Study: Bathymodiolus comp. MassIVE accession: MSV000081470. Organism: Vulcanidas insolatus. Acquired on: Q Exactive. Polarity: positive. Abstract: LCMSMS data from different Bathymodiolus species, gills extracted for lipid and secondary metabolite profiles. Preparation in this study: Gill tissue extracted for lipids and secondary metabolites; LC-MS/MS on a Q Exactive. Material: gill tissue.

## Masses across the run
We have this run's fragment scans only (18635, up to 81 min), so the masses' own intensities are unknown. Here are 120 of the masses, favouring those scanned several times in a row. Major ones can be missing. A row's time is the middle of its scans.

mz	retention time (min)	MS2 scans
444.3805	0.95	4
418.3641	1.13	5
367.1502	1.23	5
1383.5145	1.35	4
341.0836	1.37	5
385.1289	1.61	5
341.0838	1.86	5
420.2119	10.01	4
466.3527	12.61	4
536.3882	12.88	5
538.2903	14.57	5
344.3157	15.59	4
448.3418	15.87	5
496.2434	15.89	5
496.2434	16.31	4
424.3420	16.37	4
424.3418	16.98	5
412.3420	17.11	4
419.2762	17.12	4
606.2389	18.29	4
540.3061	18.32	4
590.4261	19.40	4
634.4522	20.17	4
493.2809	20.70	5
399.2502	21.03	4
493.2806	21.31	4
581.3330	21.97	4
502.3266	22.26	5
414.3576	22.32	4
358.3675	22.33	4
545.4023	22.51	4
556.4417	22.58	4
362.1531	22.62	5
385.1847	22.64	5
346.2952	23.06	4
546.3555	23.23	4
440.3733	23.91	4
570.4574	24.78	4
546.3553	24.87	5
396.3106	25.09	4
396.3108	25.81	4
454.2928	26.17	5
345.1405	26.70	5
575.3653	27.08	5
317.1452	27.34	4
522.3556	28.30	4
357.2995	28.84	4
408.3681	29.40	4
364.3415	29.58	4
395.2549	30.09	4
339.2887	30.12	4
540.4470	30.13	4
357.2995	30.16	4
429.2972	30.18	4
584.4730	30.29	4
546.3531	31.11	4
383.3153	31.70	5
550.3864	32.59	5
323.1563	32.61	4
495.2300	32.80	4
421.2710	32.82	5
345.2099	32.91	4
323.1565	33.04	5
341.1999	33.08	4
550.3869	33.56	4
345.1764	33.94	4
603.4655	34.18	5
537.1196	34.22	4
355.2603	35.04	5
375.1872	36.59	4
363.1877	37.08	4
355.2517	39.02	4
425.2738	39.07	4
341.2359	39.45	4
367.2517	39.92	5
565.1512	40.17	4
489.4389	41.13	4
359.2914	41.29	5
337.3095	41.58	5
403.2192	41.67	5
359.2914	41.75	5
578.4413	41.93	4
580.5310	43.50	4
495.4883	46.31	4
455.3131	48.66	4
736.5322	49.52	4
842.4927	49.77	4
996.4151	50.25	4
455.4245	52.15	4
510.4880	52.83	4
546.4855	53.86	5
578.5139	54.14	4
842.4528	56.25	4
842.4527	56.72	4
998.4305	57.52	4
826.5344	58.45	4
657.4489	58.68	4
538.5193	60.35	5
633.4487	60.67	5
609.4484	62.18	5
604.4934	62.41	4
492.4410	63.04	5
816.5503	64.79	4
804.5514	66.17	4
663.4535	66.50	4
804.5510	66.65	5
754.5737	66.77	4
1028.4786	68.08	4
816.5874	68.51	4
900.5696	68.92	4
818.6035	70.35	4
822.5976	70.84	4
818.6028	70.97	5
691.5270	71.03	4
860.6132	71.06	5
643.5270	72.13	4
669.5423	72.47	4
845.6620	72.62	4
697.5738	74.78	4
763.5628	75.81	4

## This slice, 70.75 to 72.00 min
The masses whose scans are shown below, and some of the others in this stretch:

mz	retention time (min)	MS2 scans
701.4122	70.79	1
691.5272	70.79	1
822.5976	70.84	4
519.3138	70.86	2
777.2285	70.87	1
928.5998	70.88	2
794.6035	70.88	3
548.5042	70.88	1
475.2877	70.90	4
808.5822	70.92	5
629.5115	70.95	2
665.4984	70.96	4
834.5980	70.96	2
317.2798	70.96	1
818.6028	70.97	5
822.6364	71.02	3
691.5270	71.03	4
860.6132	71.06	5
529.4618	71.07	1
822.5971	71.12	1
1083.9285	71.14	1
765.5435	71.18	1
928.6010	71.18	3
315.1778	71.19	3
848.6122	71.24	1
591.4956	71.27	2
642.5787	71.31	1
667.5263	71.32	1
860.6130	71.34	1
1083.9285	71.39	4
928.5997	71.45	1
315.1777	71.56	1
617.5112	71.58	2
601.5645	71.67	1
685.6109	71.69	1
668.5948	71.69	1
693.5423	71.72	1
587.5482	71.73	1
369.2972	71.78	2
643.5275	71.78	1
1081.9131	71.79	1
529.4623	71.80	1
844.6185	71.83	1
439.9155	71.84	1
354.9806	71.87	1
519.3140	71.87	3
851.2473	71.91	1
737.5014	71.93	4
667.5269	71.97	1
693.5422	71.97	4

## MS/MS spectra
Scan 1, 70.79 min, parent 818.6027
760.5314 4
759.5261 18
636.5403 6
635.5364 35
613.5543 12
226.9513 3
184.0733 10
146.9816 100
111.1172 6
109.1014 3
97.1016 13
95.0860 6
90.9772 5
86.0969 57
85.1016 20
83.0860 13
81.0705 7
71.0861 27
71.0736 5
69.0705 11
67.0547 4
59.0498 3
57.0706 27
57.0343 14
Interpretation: Likely the lipid PC O-38:4 (C46H86NO7P, [M+Na]+). Confidence 0.79.
Fragment ions:
  57.0343 C3H5O+
  57.0706 C4H9+
  69.0705 C5H9+
  71.0861 C5H11+
  81.0705 C6H9+
  83.0860 C6H11+
  85.1016 C6H13+
  86.0969 C5H12N+
  95.0860 C7H11+
  97.1016 C7H13+
  111.1172 C8H15+
  146.9816 C2H5NaO4P+
  613.5543 C39H74NaO3+

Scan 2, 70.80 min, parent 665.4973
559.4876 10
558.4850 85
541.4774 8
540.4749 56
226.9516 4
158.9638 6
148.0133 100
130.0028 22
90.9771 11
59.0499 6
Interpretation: Best ion formula, uncertain: C36H71N2NaO5P+. Another ion of the same compound would help confirm this.

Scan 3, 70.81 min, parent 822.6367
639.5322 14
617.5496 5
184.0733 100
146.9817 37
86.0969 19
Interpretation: Likely the lipid PC O-40:5 (C48H88NO7P, [M+H]+). Confidence 0.85.
Fragment ions:
  86.0969 C5H12N+
  184.0733 C5H15NO4P+

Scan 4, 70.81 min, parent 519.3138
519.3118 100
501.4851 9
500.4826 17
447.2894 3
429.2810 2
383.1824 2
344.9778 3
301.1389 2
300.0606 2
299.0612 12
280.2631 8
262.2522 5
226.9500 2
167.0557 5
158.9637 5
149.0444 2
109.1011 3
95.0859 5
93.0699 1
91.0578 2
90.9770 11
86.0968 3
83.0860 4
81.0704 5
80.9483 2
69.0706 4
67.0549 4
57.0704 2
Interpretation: Small ions: 109.1011 C8H13+, 95.0859 C7H11+, 93.0699 C7H9+, 86.0968 C5H12N+, 83.0860 C6H11+, 81.0704 C6H9+, 69.0706 C5H9+, 67.0549 C5H7+, 57.0704 C4H9+. Possible markers: 86.0968 (leucine or isoleucine immonium).

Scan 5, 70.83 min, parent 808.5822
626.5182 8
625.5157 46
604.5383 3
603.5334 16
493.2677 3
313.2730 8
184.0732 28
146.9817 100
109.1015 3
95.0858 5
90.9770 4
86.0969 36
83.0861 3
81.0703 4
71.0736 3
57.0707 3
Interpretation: Best ion formula, uncertain: C44H84NNaO8P+. Confidence 0.77. Class: Glycerophospholipids.
Fragment ions:
  86.0969 C5H12N+
  95.0858 C7H11+
  146.9817 C2H5NaO4P+
  603.5334 C37H72NaO4+

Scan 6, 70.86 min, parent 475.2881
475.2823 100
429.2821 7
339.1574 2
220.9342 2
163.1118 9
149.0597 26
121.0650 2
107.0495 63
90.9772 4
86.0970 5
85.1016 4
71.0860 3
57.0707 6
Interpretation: Small ions: 107.0495 C7H7O+, 86.0970 C5H12N+, 85.1016 C6H13+.

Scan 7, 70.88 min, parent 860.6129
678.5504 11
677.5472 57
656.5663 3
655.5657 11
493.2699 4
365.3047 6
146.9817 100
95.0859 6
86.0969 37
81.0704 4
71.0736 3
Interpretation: Best ion formula, uncertain: C48H88NNaO8P+. Confidence 0.61.
Fragment ions:
  81.0704 C6H9+
  86.0969 C5H12N+
  95.0859 C7H11+
  146.9817 C2H5NaO4P+
  365.3047 C21H42NaO3+
  493.2699 C25H43NaO6P+
  655.5657 C41H76NaO4+

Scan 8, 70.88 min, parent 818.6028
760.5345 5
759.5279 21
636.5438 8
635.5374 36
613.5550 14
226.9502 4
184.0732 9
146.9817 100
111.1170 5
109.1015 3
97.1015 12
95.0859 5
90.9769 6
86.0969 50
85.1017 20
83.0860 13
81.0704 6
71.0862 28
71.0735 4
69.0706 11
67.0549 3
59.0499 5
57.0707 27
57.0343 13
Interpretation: Likely the lipid PC O-38:4 (C46H86NO7P, [M+Na]+). Confidence 0.79.
Fragment ions:
  57.0343 C3H5O+
  57.0707 C4H9+
  59.0499 C3H7O+
  69.0706 C5H9+
  71.0862 C5H11+
  81.0704 C6H9+
  83.0860 C6H11+
  85.1017 C6H13+
  86.0969 C5H12N+
  95.0859 C7H11+
  97.1015 C7H13+
  111.1170 C8H15+
  146.9817 C2H5NaO4P+
  613.5550 C39H74NaO3+

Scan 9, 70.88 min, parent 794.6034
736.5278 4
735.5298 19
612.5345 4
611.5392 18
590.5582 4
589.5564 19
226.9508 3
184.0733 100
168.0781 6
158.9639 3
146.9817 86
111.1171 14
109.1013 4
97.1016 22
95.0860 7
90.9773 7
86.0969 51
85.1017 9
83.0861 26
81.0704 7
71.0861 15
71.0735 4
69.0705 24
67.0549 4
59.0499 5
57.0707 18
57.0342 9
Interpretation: Small ions: 111.1171 C8H15+, 97.1016 C7H13+, 95.0860 C7H11+, 86.0969 C5H12N+, 85.1017 C6H13+, 83.0861 C6H11+, 81.0704 C6H9+, 71.0861 C5H11+, 69.0705 C5H9+.

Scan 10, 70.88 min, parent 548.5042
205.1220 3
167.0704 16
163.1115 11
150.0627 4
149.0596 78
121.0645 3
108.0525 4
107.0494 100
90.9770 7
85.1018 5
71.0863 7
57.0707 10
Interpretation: [M+NH4]+ of C35H62O3; probably Irganox 1076, CCCCCCCCCCCCCCCCCCOC(=O)CCc1cc(C(C)(C)C)c(O)c(C(C)(C)C)c1 or a near isomer. Confidence 0.83. Class: Fatty Acyls.
Fragment ions:
  57.0707 C4H9+
  71.0863 C5H11+
  85.1018 C6H13+
  107.0494 C7H7O+
  149.0596 C9H9O2+
  163.1115 C11H15O+
  167.0704 C9H11O3+

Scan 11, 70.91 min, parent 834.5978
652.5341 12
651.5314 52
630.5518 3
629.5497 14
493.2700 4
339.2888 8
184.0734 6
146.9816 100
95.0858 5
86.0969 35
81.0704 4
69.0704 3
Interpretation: C46H86NNaO8P+; most likely C46H86NO8P as [M+Na]+. No structure assigned. Confidence 0.81. Class: Glycerophospholipids.
Fragment ions:
  86.0969 C5H12N+
  95.0858 C7H11+
  146.9816 C2H5NaO4P+
  339.2888 C19H40NaO3+
  629.5497 C39H74NaO4+

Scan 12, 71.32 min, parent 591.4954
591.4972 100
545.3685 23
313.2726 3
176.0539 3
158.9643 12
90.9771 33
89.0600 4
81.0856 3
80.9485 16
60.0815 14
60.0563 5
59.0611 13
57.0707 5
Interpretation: Composition C35H68NaO5+; not identified further.

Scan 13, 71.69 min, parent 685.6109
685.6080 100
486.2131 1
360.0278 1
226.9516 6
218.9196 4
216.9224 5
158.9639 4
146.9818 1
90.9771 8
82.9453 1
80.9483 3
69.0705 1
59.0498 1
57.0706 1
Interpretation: Reads as inorganic or metal-containing ion. Confidence 0.80.

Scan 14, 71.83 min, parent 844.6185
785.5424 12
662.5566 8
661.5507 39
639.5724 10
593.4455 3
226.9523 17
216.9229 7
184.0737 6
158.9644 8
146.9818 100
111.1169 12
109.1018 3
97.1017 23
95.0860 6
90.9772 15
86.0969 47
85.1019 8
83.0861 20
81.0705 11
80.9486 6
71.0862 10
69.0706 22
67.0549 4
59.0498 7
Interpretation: Small ions: 111.1169 C8H15+, 97.1017 C7H13+, 95.0860 C7H11+, 86.0969 C5H12N+, 85.1019 C6H13+, 83.0861 C6H11+, 81.0705 C6H9+, 71.0862 C5H11+, 69.0706 C5H9+, 59.0498 C3H7O+.

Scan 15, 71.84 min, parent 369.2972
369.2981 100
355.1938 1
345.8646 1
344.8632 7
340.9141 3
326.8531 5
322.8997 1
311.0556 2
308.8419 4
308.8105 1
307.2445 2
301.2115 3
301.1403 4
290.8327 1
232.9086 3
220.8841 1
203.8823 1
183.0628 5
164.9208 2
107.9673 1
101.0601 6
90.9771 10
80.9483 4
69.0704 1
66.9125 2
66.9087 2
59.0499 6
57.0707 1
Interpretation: Small ions: 101.0601 C5H9O2+, 69.0704 C5H9+.

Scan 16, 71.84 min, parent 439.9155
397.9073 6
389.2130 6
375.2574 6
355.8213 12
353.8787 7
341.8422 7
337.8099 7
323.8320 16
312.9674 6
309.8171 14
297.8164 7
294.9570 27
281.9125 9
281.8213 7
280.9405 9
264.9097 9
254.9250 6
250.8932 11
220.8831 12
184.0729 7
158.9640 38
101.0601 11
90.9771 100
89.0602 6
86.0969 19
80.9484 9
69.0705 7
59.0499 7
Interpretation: Reads as inorganic or metal-containing ion. Confidence 0.80.

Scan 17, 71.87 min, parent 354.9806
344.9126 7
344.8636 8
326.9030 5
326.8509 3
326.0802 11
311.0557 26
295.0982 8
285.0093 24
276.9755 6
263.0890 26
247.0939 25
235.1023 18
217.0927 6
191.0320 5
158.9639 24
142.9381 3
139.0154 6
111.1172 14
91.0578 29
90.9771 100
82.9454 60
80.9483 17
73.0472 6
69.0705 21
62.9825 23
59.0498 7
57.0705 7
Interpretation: Small ions: 111.1172 C8H15+, 69.0705 C5H9+, 59.0498 C3H7O+, 57.0705 C4H9+.

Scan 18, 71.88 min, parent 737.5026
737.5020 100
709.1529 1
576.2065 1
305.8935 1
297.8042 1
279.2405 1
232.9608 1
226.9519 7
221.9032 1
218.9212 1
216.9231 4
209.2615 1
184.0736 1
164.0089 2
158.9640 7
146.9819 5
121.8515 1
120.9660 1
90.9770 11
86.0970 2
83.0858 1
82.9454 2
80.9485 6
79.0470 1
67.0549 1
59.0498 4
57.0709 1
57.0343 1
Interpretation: Small ions: 86.0970 C5H12N+, 83.0858 C6H11+, 67.0549 C5H7+, 59.0498 C3H7O+.

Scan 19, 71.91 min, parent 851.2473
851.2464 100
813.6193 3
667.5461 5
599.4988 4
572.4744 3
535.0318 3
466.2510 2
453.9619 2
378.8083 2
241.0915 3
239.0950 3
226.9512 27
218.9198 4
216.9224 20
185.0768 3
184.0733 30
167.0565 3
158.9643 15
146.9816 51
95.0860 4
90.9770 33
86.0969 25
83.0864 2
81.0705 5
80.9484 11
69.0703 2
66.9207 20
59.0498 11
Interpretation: Small ions: 167.0565 C6H7N4O2+, 95.0860 C7H11+, 86.0969 C5H12N+, 81.0705 C6H9+, 59.0498 C3H7O+.

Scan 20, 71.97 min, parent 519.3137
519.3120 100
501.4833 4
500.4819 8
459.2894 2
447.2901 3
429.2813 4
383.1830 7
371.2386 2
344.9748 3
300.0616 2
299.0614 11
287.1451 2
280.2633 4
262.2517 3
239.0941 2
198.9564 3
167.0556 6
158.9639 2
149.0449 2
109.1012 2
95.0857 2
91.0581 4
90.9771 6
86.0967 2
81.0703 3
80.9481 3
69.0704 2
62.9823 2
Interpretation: Small ions: 149.0449 C5H9O5+, 109.1012 C8H13+, 95.0857 C7H11+, 86.0967 C5H12N+, 81.0703 C6H9+, 69.0704 C5H9+. Possible markers: 86.0967 (leucine or isoleucine immonium).

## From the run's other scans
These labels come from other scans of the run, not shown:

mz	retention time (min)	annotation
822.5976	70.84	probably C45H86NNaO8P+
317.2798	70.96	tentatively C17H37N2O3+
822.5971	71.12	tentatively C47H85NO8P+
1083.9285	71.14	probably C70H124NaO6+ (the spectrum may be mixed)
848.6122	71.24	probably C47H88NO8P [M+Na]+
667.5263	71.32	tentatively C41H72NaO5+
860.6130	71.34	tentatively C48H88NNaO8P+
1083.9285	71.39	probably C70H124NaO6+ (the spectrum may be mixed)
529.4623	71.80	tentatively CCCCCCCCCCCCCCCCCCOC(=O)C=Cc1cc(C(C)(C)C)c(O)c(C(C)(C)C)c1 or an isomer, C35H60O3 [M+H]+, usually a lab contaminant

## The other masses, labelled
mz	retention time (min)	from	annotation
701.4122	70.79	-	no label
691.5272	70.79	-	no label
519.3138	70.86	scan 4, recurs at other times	no label (perhaps background, or a peak's tail)
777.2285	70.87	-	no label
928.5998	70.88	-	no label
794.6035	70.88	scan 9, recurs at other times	no label (perhaps background, or a peak's tail)
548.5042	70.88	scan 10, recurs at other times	likely Irganox 1076 or an isomer, C35H62O3 [M+NH4]+, usually a lab contaminant (perhaps background, or a peak's tail)
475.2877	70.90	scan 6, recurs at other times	no label (perhaps background, or a peak's tail)
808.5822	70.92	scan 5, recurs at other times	tentatively C44H84NNaO8P+ (perhaps background, or a peak's tail)
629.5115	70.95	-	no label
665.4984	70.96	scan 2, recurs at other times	tentatively C36H71N2NaO5P+ (perhaps background, or a peak's tail)
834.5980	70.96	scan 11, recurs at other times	probably C46H86NO8P [M+Na]+ (perhaps background, or a peak's tail)
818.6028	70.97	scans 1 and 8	likely PC O-38:4, C46H86NO7P [M+Na]+
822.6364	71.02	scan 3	likely PC O-40:5, C48H88NO7P [M+H]+
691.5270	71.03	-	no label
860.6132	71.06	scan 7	tentatively C48H88NNaO8P+
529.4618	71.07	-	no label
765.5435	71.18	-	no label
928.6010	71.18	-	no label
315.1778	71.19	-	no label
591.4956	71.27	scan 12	probably C35H68NaO5+
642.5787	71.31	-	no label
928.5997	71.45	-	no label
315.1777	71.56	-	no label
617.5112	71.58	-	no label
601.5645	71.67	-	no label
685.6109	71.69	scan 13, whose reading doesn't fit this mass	no label
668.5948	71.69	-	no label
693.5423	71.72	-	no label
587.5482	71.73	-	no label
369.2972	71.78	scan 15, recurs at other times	no label (perhaps background, or a peak's tail)
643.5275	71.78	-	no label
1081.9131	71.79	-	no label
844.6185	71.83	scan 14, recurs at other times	no label (perhaps background, or a peak's tail)
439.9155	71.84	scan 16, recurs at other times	probably an inorganic or metal-containing ion (perhaps background, or a peak's tail)
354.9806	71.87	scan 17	no label
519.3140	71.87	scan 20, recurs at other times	no label (perhaps background, or a peak's tail)
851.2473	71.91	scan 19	no label
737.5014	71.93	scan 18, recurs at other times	no label (perhaps background, or a peak's tail)
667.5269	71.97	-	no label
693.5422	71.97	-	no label